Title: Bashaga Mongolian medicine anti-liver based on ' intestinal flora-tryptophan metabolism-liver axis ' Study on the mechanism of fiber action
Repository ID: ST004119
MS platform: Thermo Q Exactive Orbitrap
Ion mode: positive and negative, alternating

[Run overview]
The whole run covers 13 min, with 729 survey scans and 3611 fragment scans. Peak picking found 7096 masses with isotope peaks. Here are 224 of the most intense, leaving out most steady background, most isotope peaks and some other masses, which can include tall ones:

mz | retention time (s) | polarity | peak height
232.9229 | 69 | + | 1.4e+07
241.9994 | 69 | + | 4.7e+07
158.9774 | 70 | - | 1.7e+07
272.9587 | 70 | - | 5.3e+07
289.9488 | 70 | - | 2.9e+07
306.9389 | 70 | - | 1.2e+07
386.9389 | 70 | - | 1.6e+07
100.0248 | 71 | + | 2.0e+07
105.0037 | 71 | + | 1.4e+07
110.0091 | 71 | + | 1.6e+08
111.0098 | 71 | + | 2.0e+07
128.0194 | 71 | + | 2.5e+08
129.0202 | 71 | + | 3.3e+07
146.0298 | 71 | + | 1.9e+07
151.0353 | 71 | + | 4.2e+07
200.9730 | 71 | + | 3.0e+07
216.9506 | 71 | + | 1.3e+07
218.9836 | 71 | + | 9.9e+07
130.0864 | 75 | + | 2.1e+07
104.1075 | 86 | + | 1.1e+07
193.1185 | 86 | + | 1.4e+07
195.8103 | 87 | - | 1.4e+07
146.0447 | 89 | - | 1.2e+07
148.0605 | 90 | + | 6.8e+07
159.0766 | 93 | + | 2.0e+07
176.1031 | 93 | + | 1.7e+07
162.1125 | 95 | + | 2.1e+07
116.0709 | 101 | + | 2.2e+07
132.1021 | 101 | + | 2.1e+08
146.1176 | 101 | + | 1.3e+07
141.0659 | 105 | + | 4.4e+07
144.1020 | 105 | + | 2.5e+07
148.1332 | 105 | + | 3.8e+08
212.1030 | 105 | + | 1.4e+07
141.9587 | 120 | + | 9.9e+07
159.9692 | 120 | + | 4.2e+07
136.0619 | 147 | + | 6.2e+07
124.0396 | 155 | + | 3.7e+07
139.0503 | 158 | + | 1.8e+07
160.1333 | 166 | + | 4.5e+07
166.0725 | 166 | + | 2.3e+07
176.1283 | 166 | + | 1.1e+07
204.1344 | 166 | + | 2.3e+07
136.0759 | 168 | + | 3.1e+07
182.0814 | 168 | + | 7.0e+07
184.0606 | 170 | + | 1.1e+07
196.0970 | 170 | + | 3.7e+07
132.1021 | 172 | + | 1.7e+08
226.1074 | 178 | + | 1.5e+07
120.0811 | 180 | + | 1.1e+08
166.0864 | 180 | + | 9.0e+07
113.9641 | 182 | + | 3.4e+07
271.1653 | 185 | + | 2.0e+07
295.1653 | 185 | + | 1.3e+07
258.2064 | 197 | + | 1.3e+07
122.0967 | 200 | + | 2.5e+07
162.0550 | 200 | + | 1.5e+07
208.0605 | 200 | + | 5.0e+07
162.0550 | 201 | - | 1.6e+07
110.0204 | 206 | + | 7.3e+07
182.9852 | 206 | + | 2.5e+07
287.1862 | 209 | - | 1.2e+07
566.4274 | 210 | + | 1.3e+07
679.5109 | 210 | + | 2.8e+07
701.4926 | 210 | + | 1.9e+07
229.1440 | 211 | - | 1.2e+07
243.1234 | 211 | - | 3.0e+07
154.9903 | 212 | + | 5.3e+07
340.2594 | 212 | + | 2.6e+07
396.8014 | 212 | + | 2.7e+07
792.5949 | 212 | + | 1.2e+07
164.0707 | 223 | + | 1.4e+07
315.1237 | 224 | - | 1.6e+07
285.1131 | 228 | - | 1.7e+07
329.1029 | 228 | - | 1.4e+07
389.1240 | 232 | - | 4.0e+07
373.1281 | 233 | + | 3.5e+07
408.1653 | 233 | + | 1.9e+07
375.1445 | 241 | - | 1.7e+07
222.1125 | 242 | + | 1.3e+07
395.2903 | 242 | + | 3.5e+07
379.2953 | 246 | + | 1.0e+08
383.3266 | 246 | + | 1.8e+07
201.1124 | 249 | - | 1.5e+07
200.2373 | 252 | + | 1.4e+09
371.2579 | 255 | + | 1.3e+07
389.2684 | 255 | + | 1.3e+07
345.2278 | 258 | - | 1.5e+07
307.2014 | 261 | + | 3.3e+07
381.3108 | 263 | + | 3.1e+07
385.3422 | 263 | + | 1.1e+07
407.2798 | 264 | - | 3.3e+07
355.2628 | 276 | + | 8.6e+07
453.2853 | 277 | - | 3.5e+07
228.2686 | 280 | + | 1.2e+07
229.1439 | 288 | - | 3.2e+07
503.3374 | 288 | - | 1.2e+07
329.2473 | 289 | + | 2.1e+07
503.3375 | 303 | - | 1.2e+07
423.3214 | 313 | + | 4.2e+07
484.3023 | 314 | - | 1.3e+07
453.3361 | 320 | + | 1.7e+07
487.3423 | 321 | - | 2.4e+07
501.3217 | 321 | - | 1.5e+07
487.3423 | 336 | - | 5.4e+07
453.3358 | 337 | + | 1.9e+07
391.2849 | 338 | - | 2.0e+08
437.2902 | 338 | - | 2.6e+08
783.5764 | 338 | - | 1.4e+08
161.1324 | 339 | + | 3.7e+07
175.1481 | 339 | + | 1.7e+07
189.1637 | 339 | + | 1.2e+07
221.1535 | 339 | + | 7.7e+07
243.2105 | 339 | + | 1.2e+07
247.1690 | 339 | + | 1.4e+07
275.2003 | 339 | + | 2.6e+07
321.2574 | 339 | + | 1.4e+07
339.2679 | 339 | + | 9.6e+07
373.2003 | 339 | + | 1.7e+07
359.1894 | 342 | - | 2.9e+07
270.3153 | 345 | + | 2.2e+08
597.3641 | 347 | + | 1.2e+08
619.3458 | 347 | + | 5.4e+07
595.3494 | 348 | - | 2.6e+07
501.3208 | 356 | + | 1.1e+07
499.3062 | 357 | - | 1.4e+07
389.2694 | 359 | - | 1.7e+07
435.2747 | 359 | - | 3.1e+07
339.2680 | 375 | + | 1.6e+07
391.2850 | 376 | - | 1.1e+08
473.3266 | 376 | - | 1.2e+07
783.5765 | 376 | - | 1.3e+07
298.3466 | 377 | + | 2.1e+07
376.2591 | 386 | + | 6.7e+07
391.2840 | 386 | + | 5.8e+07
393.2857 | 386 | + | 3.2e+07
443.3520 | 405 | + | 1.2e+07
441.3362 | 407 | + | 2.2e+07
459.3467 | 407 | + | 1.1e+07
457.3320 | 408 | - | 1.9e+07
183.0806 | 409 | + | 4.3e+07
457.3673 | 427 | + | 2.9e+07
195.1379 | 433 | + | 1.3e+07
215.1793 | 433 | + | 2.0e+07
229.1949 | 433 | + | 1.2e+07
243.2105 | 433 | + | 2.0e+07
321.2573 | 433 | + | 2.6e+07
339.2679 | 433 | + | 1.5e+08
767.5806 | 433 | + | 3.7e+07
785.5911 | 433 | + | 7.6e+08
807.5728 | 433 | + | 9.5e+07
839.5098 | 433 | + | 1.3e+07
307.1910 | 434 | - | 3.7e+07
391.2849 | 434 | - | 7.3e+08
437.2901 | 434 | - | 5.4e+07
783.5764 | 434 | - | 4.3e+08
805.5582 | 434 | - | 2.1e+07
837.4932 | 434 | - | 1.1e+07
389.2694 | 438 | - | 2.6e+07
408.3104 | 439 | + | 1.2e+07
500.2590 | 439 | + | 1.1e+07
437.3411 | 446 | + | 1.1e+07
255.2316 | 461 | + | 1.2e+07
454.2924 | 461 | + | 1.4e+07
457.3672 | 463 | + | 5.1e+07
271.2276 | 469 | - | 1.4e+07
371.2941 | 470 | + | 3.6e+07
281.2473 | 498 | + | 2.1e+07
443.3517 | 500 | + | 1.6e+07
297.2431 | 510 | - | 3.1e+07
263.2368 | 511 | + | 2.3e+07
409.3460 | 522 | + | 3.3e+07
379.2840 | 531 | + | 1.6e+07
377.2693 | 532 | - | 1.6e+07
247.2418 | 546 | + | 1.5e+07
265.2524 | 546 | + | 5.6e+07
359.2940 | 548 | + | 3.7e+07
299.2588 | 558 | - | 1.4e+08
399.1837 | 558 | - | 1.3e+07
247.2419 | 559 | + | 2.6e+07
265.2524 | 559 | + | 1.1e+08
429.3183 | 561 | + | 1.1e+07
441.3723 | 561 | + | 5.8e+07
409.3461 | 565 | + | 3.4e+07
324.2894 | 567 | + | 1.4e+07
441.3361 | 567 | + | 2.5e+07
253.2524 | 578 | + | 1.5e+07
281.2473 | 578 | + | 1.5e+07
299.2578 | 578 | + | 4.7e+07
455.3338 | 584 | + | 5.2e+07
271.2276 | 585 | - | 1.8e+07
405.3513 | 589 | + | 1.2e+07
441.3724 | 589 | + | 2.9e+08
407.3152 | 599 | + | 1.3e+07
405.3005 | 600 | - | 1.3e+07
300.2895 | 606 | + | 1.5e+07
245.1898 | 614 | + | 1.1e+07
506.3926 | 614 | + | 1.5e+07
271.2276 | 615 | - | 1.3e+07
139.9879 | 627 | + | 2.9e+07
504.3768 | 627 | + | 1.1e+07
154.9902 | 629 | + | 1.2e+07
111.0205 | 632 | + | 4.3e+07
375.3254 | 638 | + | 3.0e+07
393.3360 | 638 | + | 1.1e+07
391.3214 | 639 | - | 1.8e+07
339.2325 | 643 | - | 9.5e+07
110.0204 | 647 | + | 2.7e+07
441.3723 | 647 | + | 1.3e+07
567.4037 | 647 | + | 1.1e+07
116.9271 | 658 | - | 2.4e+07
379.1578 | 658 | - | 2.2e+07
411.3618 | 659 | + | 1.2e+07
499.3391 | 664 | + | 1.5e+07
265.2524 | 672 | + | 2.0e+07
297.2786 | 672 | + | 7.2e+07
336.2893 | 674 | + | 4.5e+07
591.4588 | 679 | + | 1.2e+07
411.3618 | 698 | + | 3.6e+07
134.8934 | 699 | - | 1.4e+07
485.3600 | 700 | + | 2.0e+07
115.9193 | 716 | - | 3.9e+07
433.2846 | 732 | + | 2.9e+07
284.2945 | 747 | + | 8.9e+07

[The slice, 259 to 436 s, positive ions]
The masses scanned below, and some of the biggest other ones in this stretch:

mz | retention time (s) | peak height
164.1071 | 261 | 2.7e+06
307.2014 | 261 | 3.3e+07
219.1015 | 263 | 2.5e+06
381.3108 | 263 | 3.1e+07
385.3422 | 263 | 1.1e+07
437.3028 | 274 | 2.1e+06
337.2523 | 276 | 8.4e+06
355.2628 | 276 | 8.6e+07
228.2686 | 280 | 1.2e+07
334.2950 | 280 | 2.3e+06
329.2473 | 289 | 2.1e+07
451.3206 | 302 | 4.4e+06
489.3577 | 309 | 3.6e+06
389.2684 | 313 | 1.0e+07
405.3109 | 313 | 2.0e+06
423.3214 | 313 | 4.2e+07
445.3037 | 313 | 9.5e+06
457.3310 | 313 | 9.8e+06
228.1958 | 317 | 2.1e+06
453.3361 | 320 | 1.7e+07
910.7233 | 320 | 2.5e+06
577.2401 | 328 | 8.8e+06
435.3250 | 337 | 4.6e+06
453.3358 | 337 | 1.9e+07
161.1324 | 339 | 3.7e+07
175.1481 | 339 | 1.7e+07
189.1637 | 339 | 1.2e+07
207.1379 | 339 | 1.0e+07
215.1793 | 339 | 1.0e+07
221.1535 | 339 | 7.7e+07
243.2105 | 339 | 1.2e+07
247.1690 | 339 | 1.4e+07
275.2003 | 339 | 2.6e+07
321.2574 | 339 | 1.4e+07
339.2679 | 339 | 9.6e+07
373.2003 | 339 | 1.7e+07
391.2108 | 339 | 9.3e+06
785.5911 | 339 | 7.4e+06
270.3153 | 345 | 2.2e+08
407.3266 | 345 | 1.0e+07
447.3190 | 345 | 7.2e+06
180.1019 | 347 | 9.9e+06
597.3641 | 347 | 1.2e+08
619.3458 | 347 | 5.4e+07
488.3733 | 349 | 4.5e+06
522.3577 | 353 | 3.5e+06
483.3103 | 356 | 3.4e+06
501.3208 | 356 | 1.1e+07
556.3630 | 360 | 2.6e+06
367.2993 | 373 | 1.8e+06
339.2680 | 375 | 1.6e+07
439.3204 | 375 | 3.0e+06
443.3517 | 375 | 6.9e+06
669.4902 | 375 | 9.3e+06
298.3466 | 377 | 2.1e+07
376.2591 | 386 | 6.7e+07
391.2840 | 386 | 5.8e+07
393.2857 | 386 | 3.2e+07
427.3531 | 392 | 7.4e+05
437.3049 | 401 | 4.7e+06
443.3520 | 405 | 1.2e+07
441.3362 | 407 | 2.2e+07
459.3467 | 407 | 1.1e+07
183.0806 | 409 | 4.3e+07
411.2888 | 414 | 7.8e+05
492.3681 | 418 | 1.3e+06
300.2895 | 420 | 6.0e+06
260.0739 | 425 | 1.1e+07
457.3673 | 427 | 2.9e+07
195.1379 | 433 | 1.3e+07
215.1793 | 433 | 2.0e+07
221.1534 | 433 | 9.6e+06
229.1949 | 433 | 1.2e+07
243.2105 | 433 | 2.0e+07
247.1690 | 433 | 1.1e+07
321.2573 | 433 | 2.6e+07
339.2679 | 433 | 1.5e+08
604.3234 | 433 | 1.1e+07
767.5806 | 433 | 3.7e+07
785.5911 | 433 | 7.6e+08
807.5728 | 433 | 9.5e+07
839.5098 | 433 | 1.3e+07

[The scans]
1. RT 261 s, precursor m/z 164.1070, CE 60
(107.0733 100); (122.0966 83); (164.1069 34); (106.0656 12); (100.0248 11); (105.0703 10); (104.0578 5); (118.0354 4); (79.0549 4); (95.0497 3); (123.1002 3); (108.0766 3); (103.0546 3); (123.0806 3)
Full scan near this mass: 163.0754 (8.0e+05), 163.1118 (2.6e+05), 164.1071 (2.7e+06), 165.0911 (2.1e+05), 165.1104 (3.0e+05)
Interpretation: C10H14NO+; most likely C10H13NO as [M+H]+. No structure assigned.
Peak formulas, by exact mass: 164.1069 C10H14NO+ precursor; 122.0966 C8H12N+; 107.0733 C7H9N+•; 106.0656 C7H8N+; 105.0703 C8H9+
Candidates for C10H13NO [M+H]+, with the chance of each: N-(2,4-Dimethylphenyl)acetamide, CC(=O)Nc1ccc(C)cc1C, p=0.05; N-(5-methyl-3-methylidenecyclohexa-1,5-dien-1-yl)acetamide, C=C1C=C(NC(C)=O)C=C(C)C1, p=0.05; N-(3,4-dimethylphenyl)acetamide, CC(=O)Nc1ccc(C)c(C)c1, p=0.03; none of these, p=0.87

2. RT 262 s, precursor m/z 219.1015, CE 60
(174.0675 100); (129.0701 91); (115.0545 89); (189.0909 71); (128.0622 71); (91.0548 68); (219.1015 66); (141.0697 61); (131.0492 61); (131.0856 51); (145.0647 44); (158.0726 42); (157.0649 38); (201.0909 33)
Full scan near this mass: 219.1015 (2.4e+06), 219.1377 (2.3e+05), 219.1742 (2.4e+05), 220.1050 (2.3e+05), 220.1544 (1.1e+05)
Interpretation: Ion formula C13H15O3+; adduct and structure open.
Peak formulas, by exact mass: 219.1015 C13H15O3+ precursor; 201.0909 C13H13O2+; 189.0909 C12H13O2+; 174.0675 C11H10O2+•; 158.0726 C11H10O+•; 157.0649 C11H9O+; 145.0647 C10H9O+; 141.0697 C11H9+; 131.0856 C10H11+; 131.0492 C9H7O+; 129.0701 C10H9+; 128.0622 C10H8+•; 115.0545 C9H7+; 91.0548 C7H7+

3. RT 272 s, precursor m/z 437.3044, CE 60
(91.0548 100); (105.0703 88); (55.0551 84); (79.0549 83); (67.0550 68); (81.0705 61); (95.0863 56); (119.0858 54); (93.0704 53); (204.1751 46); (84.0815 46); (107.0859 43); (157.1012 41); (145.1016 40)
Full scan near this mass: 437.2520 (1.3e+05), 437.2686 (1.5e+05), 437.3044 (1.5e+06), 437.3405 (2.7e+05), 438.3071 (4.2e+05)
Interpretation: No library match. No confident formula. Small ions: 145.1016 C11H13+, 119.0858 C9H11+, 107.0859 C8H11+, 105.0703 C8H9+, 95.0863 C7H11+, 93.0704 C7H9+, 91.0548 C7H7+, 84.0815 C5H10N+, 81.0705 C6H9+, 79.0549 C6H7+. Commonly read as 91.0548 (benzyl or tropylium), 84.0815 (lysine or pipecolate immonium), though other structures fit.

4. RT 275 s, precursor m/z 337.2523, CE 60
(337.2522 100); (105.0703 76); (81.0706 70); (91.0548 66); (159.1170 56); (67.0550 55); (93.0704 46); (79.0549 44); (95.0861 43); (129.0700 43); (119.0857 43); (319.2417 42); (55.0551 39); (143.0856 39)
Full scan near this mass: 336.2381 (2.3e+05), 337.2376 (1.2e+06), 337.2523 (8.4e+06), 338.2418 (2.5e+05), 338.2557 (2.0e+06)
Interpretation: Ion formula C24H33O+; adduct and structure open.
Peak formulas, by exact mass: 337.2522 C24H33O+ precursor; 159.1170 C12H15+; 143.0856 C11H11+; 129.0700 C10H9+; 119.0857 C9H11+; 105.0703 C8H9+; 95.0861 C7H11+; 93.0704 C7H9+; 91.0548 C7H7+; 81.0706 C6H9+; 79.0549 C6H7+; 67.0550 C5H7+; 55.0551 C4H7+

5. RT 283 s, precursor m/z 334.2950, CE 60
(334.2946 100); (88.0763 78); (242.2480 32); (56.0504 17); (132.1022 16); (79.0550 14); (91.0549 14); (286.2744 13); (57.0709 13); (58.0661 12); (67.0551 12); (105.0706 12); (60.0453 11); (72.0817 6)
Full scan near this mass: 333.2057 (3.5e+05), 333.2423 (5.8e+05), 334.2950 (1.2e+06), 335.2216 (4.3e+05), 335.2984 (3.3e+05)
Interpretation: Ion formula C18H40NO4+; adduct and structure open. Class: Organonitrogen compounds.
Peak formulas, by exact mass: 334.2946 C18H40NO4+ precursor; 286.2744 C17H36NO2+; 242.2480 C15H32NO+; 132.1022 C6H14NO2+; 105.0706 C8H9+; 91.0549 C7H7+; 88.0763 C4H10NO+; 79.0550 C6H7+; 72.0817 C4H10N+; 67.0551 C5H7+; 60.0453 C2H6NO+; 58.0661 C3H8N+; 57.0709 C4H9+; 56.0504 C3H6N+

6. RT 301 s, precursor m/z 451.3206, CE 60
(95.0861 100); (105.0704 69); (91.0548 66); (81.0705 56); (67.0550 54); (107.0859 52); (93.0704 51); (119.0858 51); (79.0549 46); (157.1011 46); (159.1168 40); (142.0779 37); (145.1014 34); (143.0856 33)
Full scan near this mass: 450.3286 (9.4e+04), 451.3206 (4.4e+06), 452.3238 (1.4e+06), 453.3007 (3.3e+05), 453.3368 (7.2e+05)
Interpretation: Ion formula C30H43O3+; adduct and structure open.
Peak formulas, by exact mass: 159.1168 C12H15+; 157.1011 C12H13+; 145.1014 C11H13+; 143.0856 C11H11+; 142.0779 C11H10+•; 119.0858 C9H11+; 107.0859 C8H11+; 105.0704 C8H9+; 95.0861 C7H11+; 93.0704 C7H9+; 91.0548 C7H7+; 81.0705 C6H9+; 79.0549 C6H7+; 67.0550 C5H7+

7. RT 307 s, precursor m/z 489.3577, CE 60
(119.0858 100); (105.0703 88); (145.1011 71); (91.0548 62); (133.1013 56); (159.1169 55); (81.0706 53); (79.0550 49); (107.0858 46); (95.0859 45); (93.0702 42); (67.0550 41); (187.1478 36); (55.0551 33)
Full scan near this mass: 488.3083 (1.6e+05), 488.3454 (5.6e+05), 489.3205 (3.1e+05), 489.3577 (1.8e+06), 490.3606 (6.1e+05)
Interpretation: C30H49O5+; most likely C30H48O5 as [M+H]+. No structure assigned.
Peak formulas, by exact mass: 159.1169 C12H15+; 145.1011 C11H13+; 133.1013 C10H13+; 119.0858 C9H11+; 107.0858 C8H11+; 105.0703 C8H9+; 95.0859 C7H11+; 93.0702 C7H9+; 91.0548 C7H7+; 81.0706 C6H9+; 79.0550 C6H7+; 67.0550 C5H7+; 55.0551 C4H7+
Candidates for C30H48O5 [M+H]+, with the chance of each: euscaphic acid, CC1CCC2(C(=O)O)CCC3(C)C(=CCC4C5(C)CC(O)C(O)C(C)(C)C5CCC43C)C2C1(C)O, p=0.11; Asiatic Acid, CC1CCC2(C(=O)O)CCC3(C)C(=CCC4C5(C)CC(O)C(O)C(C)(CO)C5CCC43C)C2C1C, p=0.09; CC1CC(C(=O)O)C2CCC3(C)C(=CCC4C5(C)CC(O)C(O)C(C)(CO)C5CCC43C)C2C1C, p=0.05; CC1CCC2(C(=O)O)CCC3(C)C(=CCC4C5(C)CCC(O)(O)C(C)(CO)C5CCC43C)C2C1C, p=0.03; arjunic acid, CC1(C)CCC2(C(=O)O)CCC3(C)C(=CCC4C5(C)CC(O)C(O)C(C)(C)C5CCC43C)C2C1O, p=0.03; none of these, p=0.69

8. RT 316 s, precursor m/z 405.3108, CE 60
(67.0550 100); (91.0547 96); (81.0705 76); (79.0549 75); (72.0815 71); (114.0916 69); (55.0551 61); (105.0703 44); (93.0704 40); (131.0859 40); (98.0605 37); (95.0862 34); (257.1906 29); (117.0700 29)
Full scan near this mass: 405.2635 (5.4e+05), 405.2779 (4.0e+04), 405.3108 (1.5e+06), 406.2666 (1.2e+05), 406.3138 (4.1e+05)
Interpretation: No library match. No confident formula. Small ions: 131.0859 C10H11+, 117.0700 C9H9+, 114.0916 C6H12NO+, 105.0703 C8H9+, 98.0605 C5H8NO+, 95.0862 C7H11+, 93.0704 C7H9+, 91.0547 C7H7+, 81.0705 C6H9+, 79.0549 C6H7+, 72.0815 C4H10N+. Commonly read as 91.0547 (benzyl or tropylium), though other structures fit.

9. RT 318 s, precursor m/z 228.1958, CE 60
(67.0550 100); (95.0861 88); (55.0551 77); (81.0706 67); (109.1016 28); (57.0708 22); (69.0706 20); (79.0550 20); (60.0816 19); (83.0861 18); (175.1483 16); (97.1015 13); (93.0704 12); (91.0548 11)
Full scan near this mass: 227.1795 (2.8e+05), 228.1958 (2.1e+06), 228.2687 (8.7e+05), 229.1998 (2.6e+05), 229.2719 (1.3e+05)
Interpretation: Ion formula C13H26NO2+; adduct and structure open.
Peak formulas, by exact mass: 175.1483 C13H19+; 109.1016 C8H13+; 97.1015 C7H13+; 95.0861 C7H11+; 93.0704 C7H9+; 91.0548 C7H7+; 83.0861 C6H11+; 81.0706 C6H9+; 79.0550 C6H7+; 69.0706 C5H9+; 67.0550 C5H7+; 60.0816 C3H10N+; 57.0708 C4H9+; 55.0551 C4H7+
Candidates for C13H25NO2 [M+H]+, with the chance of each: 13-aminotridec-8-enoic acid, NCCCCC=CCCCCCCC(=O)O, p=0.23; 12-oxotridecanamide, CC(=O)CCCCCCCCCCC(N)=O, p=0.17; none of these, p=0.60

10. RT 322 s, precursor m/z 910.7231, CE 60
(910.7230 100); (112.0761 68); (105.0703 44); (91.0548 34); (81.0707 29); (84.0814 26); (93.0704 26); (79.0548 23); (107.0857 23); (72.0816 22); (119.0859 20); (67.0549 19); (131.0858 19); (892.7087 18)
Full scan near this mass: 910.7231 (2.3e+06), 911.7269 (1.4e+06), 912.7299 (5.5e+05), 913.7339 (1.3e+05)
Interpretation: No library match. No confident formula. Small ions: 131.0858 C10H11+, 119.0859 C9H11+, 112.0761 C6H10NO+, 107.0857 C8H11+, 105.0703 C8H9+, 93.0704 C7H9+, 91.0548 C7H7+, 84.0814 C5H10N+, 79.0548 C6H7+, 67.0549 C5H7+. Commonly read as 91.0548 (benzyl or tropylium), 84.0814 (lysine or pipecolate immonium), though other structures fit.

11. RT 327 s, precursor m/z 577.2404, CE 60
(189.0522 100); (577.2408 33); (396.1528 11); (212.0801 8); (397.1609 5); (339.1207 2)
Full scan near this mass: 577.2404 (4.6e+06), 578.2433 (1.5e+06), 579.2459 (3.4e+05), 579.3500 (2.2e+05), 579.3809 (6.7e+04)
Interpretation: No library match. No confident formula.

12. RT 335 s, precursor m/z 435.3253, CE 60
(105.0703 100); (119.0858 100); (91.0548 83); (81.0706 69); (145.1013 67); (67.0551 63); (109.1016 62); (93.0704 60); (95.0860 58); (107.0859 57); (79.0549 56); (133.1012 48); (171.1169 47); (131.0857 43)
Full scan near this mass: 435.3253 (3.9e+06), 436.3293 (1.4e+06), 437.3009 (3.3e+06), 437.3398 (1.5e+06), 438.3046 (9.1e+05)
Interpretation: Ion formula C30H43O2+; adduct and structure open. Class: Prenol lipids.
Peak formulas, by exact mass: 171.1169 C13H15+; 145.1013 C11H13+; 133.1012 C10H13+; 131.0857 C10H11+; 119.0858 C9H11+; 109.1016 C8H13+; 107.0859 C8H11+; 105.0703 C8H9+; 95.0860 C7H11+; 93.0704 C7H9+; 91.0548 C7H7+; 81.0706 C6H9+; 79.0549 C6H7+; 67.0551 C5H7+

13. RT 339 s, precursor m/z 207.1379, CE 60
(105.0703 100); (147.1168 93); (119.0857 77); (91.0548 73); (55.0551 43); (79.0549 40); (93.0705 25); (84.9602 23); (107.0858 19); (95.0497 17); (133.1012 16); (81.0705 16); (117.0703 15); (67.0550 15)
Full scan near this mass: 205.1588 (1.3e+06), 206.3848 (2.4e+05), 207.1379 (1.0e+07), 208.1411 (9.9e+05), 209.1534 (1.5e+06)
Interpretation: Ion formula C13H19O2+; adduct and structure open.
Peak formulas, by exact mass: 147.1168 C11H15+; 133.1012 C10H13+; 119.0857 C9H11+; 117.0703 C9H9+; 107.0858 C8H11+; 105.0703 C8H9+; 95.0497 C6H7O+; 93.0705 C7H9+; 91.0548 C7H7+; 81.0705 C6H9+; 79.0549 C6H7+; 67.0550 C5H7+; 55.0551 C4H7+

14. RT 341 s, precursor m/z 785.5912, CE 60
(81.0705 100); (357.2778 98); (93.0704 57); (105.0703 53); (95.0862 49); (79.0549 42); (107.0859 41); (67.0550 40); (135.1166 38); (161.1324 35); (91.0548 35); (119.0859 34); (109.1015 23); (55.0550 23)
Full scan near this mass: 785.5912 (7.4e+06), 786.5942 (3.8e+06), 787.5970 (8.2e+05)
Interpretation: Ion formula C48H81O8+; adduct and structure open. Class: Steroids and steroid derivatives.
Peak formulas, by exact mass: 161.1324 C12H17+; 135.1166 C10H15+; 119.0859 C9H11+; 109.1015 C8H13+; 107.0859 C8H11+; 105.0703 C8H9+; 95.0862 C7H11+; 93.0704 C7H9+; 91.0548 C7H7+; 81.0705 C6H9+; 79.0549 C6H7+; 67.0550 C5H7+; 55.0550 C4H7+

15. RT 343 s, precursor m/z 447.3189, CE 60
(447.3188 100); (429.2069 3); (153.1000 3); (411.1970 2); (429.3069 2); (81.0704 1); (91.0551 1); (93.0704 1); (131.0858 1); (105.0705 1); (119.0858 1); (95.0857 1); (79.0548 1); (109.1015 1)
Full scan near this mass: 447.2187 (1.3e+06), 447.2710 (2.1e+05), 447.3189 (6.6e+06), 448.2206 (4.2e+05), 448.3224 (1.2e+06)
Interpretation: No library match. No confident formula. Small ions: 131.0858 C10H11+, 119.0858 C9H11+, 109.1015 C8H13+, 105.0705 C8H9+, 95.0857 C7H11+, 93.0704 C7H9+, 81.0704 C6H9+, 79.0548 C6H7+.

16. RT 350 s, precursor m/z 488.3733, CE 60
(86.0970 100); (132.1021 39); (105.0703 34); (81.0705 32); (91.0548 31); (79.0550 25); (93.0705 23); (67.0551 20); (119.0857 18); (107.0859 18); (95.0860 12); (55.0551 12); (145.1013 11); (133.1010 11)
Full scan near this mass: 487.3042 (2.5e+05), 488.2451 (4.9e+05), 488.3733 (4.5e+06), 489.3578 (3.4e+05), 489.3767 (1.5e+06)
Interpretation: Ion formula C30H50NO4+; adduct and structure open.
Peak formulas, by exact mass: 145.1013 C11H13+; 133.1010 C10H13+; 132.1021 C6H14NO2+; 119.0857 C9H11+; 107.0859 C8H11+; 105.0703 C8H9+; 95.0860 C7H11+; 93.0705 C7H9+; 91.0548 C7H7+; 86.0970 C5H12N+; 81.0705 C6H9+; 79.0550 C6H7+; 67.0551 C5H7+; 55.0551 C4H7+

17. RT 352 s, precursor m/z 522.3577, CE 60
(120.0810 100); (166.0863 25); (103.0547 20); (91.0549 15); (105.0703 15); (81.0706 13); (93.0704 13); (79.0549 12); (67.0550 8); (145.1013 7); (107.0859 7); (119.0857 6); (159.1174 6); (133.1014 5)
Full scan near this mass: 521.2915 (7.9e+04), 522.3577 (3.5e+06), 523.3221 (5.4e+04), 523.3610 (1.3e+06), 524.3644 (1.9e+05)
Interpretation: Ion formula C33H48NO4+; adduct and structure open.
Peak formulas, by exact mass: 166.0863 C9H12NO2+; 159.1174 C12H15+; 145.1013 C11H13+; 133.1014 C10H13+; 120.0810 C8H10N+; 119.0857 C9H11+; 107.0859 C8H11+; 105.0703 C8H9+; 103.0547 C8H7+; 93.0704 C7H9+; 91.0549 C7H7+; 81.0706 C6H9+; 79.0549 C6H7+; 67.0550 C5H7+

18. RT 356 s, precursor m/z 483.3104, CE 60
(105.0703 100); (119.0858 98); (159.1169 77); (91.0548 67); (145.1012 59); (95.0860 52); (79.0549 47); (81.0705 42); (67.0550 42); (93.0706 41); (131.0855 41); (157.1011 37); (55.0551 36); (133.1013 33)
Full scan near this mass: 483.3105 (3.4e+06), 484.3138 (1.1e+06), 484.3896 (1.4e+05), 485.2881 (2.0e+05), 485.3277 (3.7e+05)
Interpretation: Ion formula C30H43O5+; adduct and structure open.
Peak formulas, by exact mass: 159.1169 C12H15+; 157.1011 C12H13+; 145.1012 C11H13+; 133.1013 C10H13+; 131.0855 C10H11+; 119.0858 C9H11+; 105.0703 C8H9+; 95.0860 C7H11+; 93.0706 C7H9+; 91.0548 C7H7+; 81.0705 C6H9+; 79.0549 C6H7+; 67.0550 C5H7+; 55.0551 C4H7+

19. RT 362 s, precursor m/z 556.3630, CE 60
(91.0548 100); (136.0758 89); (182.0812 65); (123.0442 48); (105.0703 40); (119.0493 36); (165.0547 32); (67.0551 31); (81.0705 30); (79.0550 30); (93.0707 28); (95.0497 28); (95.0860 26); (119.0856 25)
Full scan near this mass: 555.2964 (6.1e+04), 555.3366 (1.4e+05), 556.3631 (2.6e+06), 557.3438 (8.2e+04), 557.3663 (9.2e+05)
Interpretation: C33H50NO6+; most likely C33H49NO6 as [M+H]+. No structure assigned.
Peak formulas, by exact mass: 182.0812 C9H12NO3+; 165.0547 C9H9O3+; 136.0758 C8H10NO+; 123.0442 C7H7O2+; 119.0856 C9H11+; 119.0493 C8H7O+; 105.0703 C8H9+; 95.0860 C7H11+; 95.0497 C6H7O+; 93.0707 C7H9+; 91.0548 C7H7+; 81.0705 C6H9+; 79.0550 C6H7+; 67.0551 C5H7+

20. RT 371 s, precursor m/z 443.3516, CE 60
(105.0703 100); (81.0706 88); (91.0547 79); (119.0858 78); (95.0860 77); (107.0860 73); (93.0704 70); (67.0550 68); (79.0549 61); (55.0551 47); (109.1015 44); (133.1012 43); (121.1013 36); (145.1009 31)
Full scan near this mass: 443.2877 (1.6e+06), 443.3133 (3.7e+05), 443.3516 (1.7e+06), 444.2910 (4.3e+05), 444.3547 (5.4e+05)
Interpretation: C29H47O3+; most likely C29H46O3 as [M+H]+. No structure assigned. The spectrum may be mixed.
Peak formulas, by exact mass: 145.1009 C11H13+; 133.1012 C10H13+; 121.1013 C9H13+; 119.0858 C9H11+; 109.1015 C8H13+; 107.0860 C8H11+; 105.0703 C8H9+; 95.0860 C7H11+; 93.0704 C7H9+; 91.0547 C7H7+; 81.0706 C6H9+; 79.0549 C6H7+; 67.0550 C5H7+; 55.0551 C4H7+

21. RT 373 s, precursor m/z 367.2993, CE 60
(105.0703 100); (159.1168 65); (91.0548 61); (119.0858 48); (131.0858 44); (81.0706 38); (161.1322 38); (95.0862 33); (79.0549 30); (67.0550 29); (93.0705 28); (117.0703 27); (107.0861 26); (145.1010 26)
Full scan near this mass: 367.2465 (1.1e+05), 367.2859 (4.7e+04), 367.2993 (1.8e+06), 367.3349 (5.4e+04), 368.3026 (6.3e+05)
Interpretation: Ion formula C26H39O+; adduct and structure open.
Peak formulas, by exact mass: 161.1322 C12H17+; 159.1168 C12H15+; 145.1010 C11H13+; 131.0858 C10H11+; 119.0858 C9H11+; 117.0703 C9H9+; 107.0861 C8H11+; 105.0703 C8H9+; 95.0862 C7H11+; 93.0705 C7H9+; 91.0548 C7H7+; 81.0706 C6H9+; 79.0549 C6H7+; 67.0550 C5H7+

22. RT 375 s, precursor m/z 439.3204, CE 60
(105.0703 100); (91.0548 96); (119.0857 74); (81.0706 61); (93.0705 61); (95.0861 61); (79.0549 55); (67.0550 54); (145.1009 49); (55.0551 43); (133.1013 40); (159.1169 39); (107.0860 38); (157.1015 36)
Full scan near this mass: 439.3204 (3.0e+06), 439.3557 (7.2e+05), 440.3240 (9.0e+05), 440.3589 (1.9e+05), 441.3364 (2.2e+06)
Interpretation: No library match. No confident formula. Small ions: 157.1015 C12H13+, 133.1013 C10H13+, 119.0857 C9H11+, 107.0860 C8H11+, 105.0703 C8H9+, 95.0861 C7H11+, 93.0705 C7H9+, 91.0548 C7H7+, 81.0706 C6H9+, 79.0549 C6H7+. Commonly read as 91.0548 (benzyl or tropylium), though other structures fit.

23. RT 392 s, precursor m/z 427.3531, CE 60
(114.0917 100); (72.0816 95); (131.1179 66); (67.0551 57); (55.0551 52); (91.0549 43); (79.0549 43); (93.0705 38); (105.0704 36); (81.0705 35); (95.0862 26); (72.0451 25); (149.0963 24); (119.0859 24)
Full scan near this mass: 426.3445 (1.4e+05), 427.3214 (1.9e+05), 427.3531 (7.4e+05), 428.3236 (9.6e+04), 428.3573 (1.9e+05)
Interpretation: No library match. No confident formula. Small ions: 149.0963 C10H13O+, 119.0859 C9H11+, 114.0917 C6H12NO+, 105.0704 C8H9+, 95.0862 C7H11+, 93.0705 C7H9+, 91.0549 C7H7+, 81.0705 C6H9+, 79.0549 C6H7+, 72.0451 C3H6NO+. Commonly read as 91.0549 (benzyl or tropylium), though other structures fit.

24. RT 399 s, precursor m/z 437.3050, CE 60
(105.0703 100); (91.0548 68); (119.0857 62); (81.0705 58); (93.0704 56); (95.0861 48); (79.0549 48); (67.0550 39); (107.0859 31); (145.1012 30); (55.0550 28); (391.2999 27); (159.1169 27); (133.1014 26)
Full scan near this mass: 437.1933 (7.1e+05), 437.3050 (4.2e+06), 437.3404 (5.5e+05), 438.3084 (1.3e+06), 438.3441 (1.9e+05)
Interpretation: Level 3: related to the [M+H-H2O]+ ion of enoxolone, CC1(C(=O)O)CCC2(C)CCC3(C)C(=CC(=O)C4C5(C)CCC(O)C(C)(C)C5CCC43C)C2C1, with -CH4 (-16.0313 Da). (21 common, 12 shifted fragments) That gives C29H41O3+. Treat the relationship as a lead only.
Peak formulas, by exact mass: 159.1169 C12H15+; 145.1012 C11H13+; 133.1014 C10H13+; 119.0857 C9H11+; 107.0859 C8H11+; 105.0703 C8H9+; 95.0861 C7H11+; 93.0704 C7H9+; 91.0548 C7H7+; 81.0705 C6H9+; 79.0549 C6H7+; 67.0550 C5H7+; 55.0550 C4H7+

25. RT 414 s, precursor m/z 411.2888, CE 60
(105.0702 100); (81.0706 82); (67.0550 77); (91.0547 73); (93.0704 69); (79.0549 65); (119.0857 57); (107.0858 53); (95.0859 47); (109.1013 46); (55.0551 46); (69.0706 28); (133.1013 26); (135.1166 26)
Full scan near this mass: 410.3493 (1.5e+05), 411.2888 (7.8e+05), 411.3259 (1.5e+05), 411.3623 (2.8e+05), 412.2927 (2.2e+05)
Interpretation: Ion formula C27H39O3+; adduct and structure open.
Peak formulas, by exact mass: 135.1166 C10H15+; 133.1013 C10H13+; 119.0857 C9H11+; 109.1013 C8H13+; 107.0858 C8H11+; 105.0702 C8H9+; 95.0859 C7H11+; 93.0704 C7H9+; 91.0547 C7H7+; 81.0706 C6H9+; 79.0549 C6H7+; 69.0706 C5H9+; 67.0550 C5H7+; 55.0551 C4H7+

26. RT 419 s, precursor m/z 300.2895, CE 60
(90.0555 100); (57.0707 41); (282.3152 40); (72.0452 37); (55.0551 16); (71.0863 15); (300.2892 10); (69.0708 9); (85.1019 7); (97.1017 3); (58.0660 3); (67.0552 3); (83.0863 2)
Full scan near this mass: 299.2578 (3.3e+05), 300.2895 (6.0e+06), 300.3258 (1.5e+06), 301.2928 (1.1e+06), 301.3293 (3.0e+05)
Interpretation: Ion formula C18H38NO2+; adduct and structure open.
Peak formulas, by exact mass: 300.2892 C18H38NO2+ precursor; 90.0555 C3H8NO2+; 85.1019 C6H13+; 72.0452 C3H6NO+; 71.0863 C5H11+; 69.0708 C5H9+; 57.0707 C4H9+; 55.0551 C4H7+

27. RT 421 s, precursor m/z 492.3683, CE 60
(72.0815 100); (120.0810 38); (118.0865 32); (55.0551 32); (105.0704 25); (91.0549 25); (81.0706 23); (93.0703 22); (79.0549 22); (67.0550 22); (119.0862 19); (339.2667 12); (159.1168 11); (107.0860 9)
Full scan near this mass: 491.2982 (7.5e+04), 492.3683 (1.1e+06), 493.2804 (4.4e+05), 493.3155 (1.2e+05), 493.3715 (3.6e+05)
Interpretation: [M+H]+ of C29H49NO5; a weak lead is Val-UDCA, CC(C)C(NC(=O)CCC(C)C1CCC2C3C(O)CC4CC(O)CCC4(C)C3CCC12C)C(=O)O or something close to it.
Peak formulas, by exact mass: 159.1168 C12H15+; 120.0810 C8H10N+; 119.0862 C9H11+; 118.0865 C5H12NO2+; 107.0860 C8H11+; 105.0704 C8H9+; 93.0703 C7H9+; 91.0549 C7H7+; 81.0706 C6H9+; 79.0549 C6H7+; 72.0815 C4H10N+; 67.0550 C5H7+; 55.0551 C4H7+

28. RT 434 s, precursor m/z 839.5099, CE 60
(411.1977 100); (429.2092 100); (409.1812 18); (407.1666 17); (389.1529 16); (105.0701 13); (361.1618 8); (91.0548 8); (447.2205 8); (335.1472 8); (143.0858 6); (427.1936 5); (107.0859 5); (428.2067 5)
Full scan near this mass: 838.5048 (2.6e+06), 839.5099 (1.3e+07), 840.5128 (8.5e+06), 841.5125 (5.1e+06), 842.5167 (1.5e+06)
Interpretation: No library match. No confident formula. Small ions: 143.0858 C11H11+, 107.0859 C8H11+, 105.0701 C8H9+, 91.0548 C7H7+.

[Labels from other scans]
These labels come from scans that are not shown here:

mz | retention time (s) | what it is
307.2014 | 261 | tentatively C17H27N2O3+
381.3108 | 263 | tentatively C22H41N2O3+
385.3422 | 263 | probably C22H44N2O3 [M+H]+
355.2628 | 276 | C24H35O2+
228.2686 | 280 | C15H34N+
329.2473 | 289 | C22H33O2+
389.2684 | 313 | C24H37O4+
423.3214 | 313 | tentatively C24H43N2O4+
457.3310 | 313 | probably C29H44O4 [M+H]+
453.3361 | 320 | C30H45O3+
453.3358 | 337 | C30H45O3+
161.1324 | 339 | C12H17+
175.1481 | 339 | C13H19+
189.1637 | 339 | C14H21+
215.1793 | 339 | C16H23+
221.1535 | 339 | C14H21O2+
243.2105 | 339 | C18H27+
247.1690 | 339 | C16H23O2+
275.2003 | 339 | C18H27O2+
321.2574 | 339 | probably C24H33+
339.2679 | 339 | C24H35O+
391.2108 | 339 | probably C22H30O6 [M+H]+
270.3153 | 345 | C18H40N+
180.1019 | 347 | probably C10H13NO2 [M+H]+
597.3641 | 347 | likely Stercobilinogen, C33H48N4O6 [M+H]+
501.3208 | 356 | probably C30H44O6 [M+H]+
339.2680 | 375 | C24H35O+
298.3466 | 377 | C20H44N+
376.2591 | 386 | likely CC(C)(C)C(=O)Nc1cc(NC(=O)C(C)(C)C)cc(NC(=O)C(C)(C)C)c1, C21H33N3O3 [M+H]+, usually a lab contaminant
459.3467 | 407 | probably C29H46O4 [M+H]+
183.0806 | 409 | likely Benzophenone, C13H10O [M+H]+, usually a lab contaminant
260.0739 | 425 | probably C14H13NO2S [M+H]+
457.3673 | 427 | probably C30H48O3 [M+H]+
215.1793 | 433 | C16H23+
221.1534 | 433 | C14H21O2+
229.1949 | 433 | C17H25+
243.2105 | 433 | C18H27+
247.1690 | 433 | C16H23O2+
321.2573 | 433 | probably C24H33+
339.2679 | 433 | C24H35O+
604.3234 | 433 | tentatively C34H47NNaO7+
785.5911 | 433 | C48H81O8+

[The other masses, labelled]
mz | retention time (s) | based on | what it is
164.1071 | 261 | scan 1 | probably C10H13NO [M+H]+
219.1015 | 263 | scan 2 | C13H15O3+
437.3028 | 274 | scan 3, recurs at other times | unknown (perhaps background, or a peak's tail)
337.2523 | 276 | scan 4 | C24H33O+
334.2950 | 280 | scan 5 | C18H40NO4+
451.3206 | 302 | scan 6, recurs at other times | C30H43O3+ (perhaps background, or a peak's tail)
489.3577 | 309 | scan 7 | probably C30H48O5 [M+H]+
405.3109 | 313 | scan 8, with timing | probably [M+H-H2O]+ of the molecule that gives 423.3214 (tentatively C24H42N2O4)
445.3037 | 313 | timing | probably [M+Na]+ of the molecule that gives 423.3214 (tentatively C24H42N2O4)
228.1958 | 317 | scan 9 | C13H26NO2+
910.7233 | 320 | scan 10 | unknown
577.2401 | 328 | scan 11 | unknown
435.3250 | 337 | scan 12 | C30H43O2+
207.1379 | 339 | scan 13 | C13H19O2+
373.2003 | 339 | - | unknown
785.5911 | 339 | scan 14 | C48H81O8+
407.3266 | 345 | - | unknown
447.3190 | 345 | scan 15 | unknown
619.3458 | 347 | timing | probably [M+Na]+ of the molecule that gives 597.3641 (likely Stercobilinogen)
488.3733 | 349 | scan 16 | C30H50NO4+
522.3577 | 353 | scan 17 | C33H48NO4+
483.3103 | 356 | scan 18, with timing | probably [M+H-H2O]+ of the molecule that gives 501.3208 (C30H44O6)
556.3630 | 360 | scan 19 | probably C33H49NO6 [M+H]+
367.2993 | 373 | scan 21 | C26H39O+
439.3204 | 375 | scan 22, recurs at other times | unknown (perhaps background, or a peak's tail)
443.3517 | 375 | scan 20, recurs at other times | probably C29H46O3 [M+H]+ (the spectrum may be mixed) (perhaps background, or a peak's tail)
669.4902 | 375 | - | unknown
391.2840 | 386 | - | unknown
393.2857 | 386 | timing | probably [M+NH4]+ of the molecule that gives 376.2591 (C21H33N3O3), usually a lab contaminant
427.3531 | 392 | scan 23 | unknown
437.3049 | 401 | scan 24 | C29H41O3+
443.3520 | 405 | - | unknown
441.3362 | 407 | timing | probably [M+H-H2O]+ of the molecule that gives 459.3467 (C29H46O4)
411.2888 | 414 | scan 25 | C27H39O3+
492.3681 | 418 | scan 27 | tentatively Val-UDCA or an isomer, C29H49NO5 [M+H]+
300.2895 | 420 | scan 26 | C18H38NO2+
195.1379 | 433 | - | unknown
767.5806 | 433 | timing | probably [M+H-H2O]+ of the molecule that gives 785.5911 (C48H80O8)
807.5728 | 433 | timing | probably [M+Na]+ of the molecule that gives 785.5911 (C48H80O8)
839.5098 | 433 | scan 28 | unknown

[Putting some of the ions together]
- At 313 s, 3 masses probably come from one molecule, C24H42N2O4: 423.3214 [M+H]+, 445.3037 [M+Na]+ and 405.3109 [M+H-H2O]+.
- At 347 s, 2 masses probably come from one molecule, likely Stercobilinogen (C33H48N4O6): 597.3641 [M+H]+ and 619.3458 [M+Na]+.
- At 356 s, 2 masses probably come from one molecule, C30H44O6: 501.3208 [M+H]+ and 483.3103 [M+H-H2O]+.
- At 386 s, 2 masses probably come from one molecule, likely CC(C)(C)C(=O)Nc1cc(NC(=O)C(C)(C)C)cc(NC(=O)C(C)(C)C)c1 (C21H33N3O3), usually a lab contaminant: 376.2591 [M+H]+ and 393.2857 [M+NH4]+.
- At 407 s, 2 masses probably come from one molecule, C29H46O4: 459.3467 [M+H]+ and 441.3362 [M+H-H2O]+.
- At 433 s, 3 masses probably come from one molecule, C48H80O8: 785.5911 [M+H]+, 807.5728 [M+Na]+ and 767.5806 [M+H-H2O]+.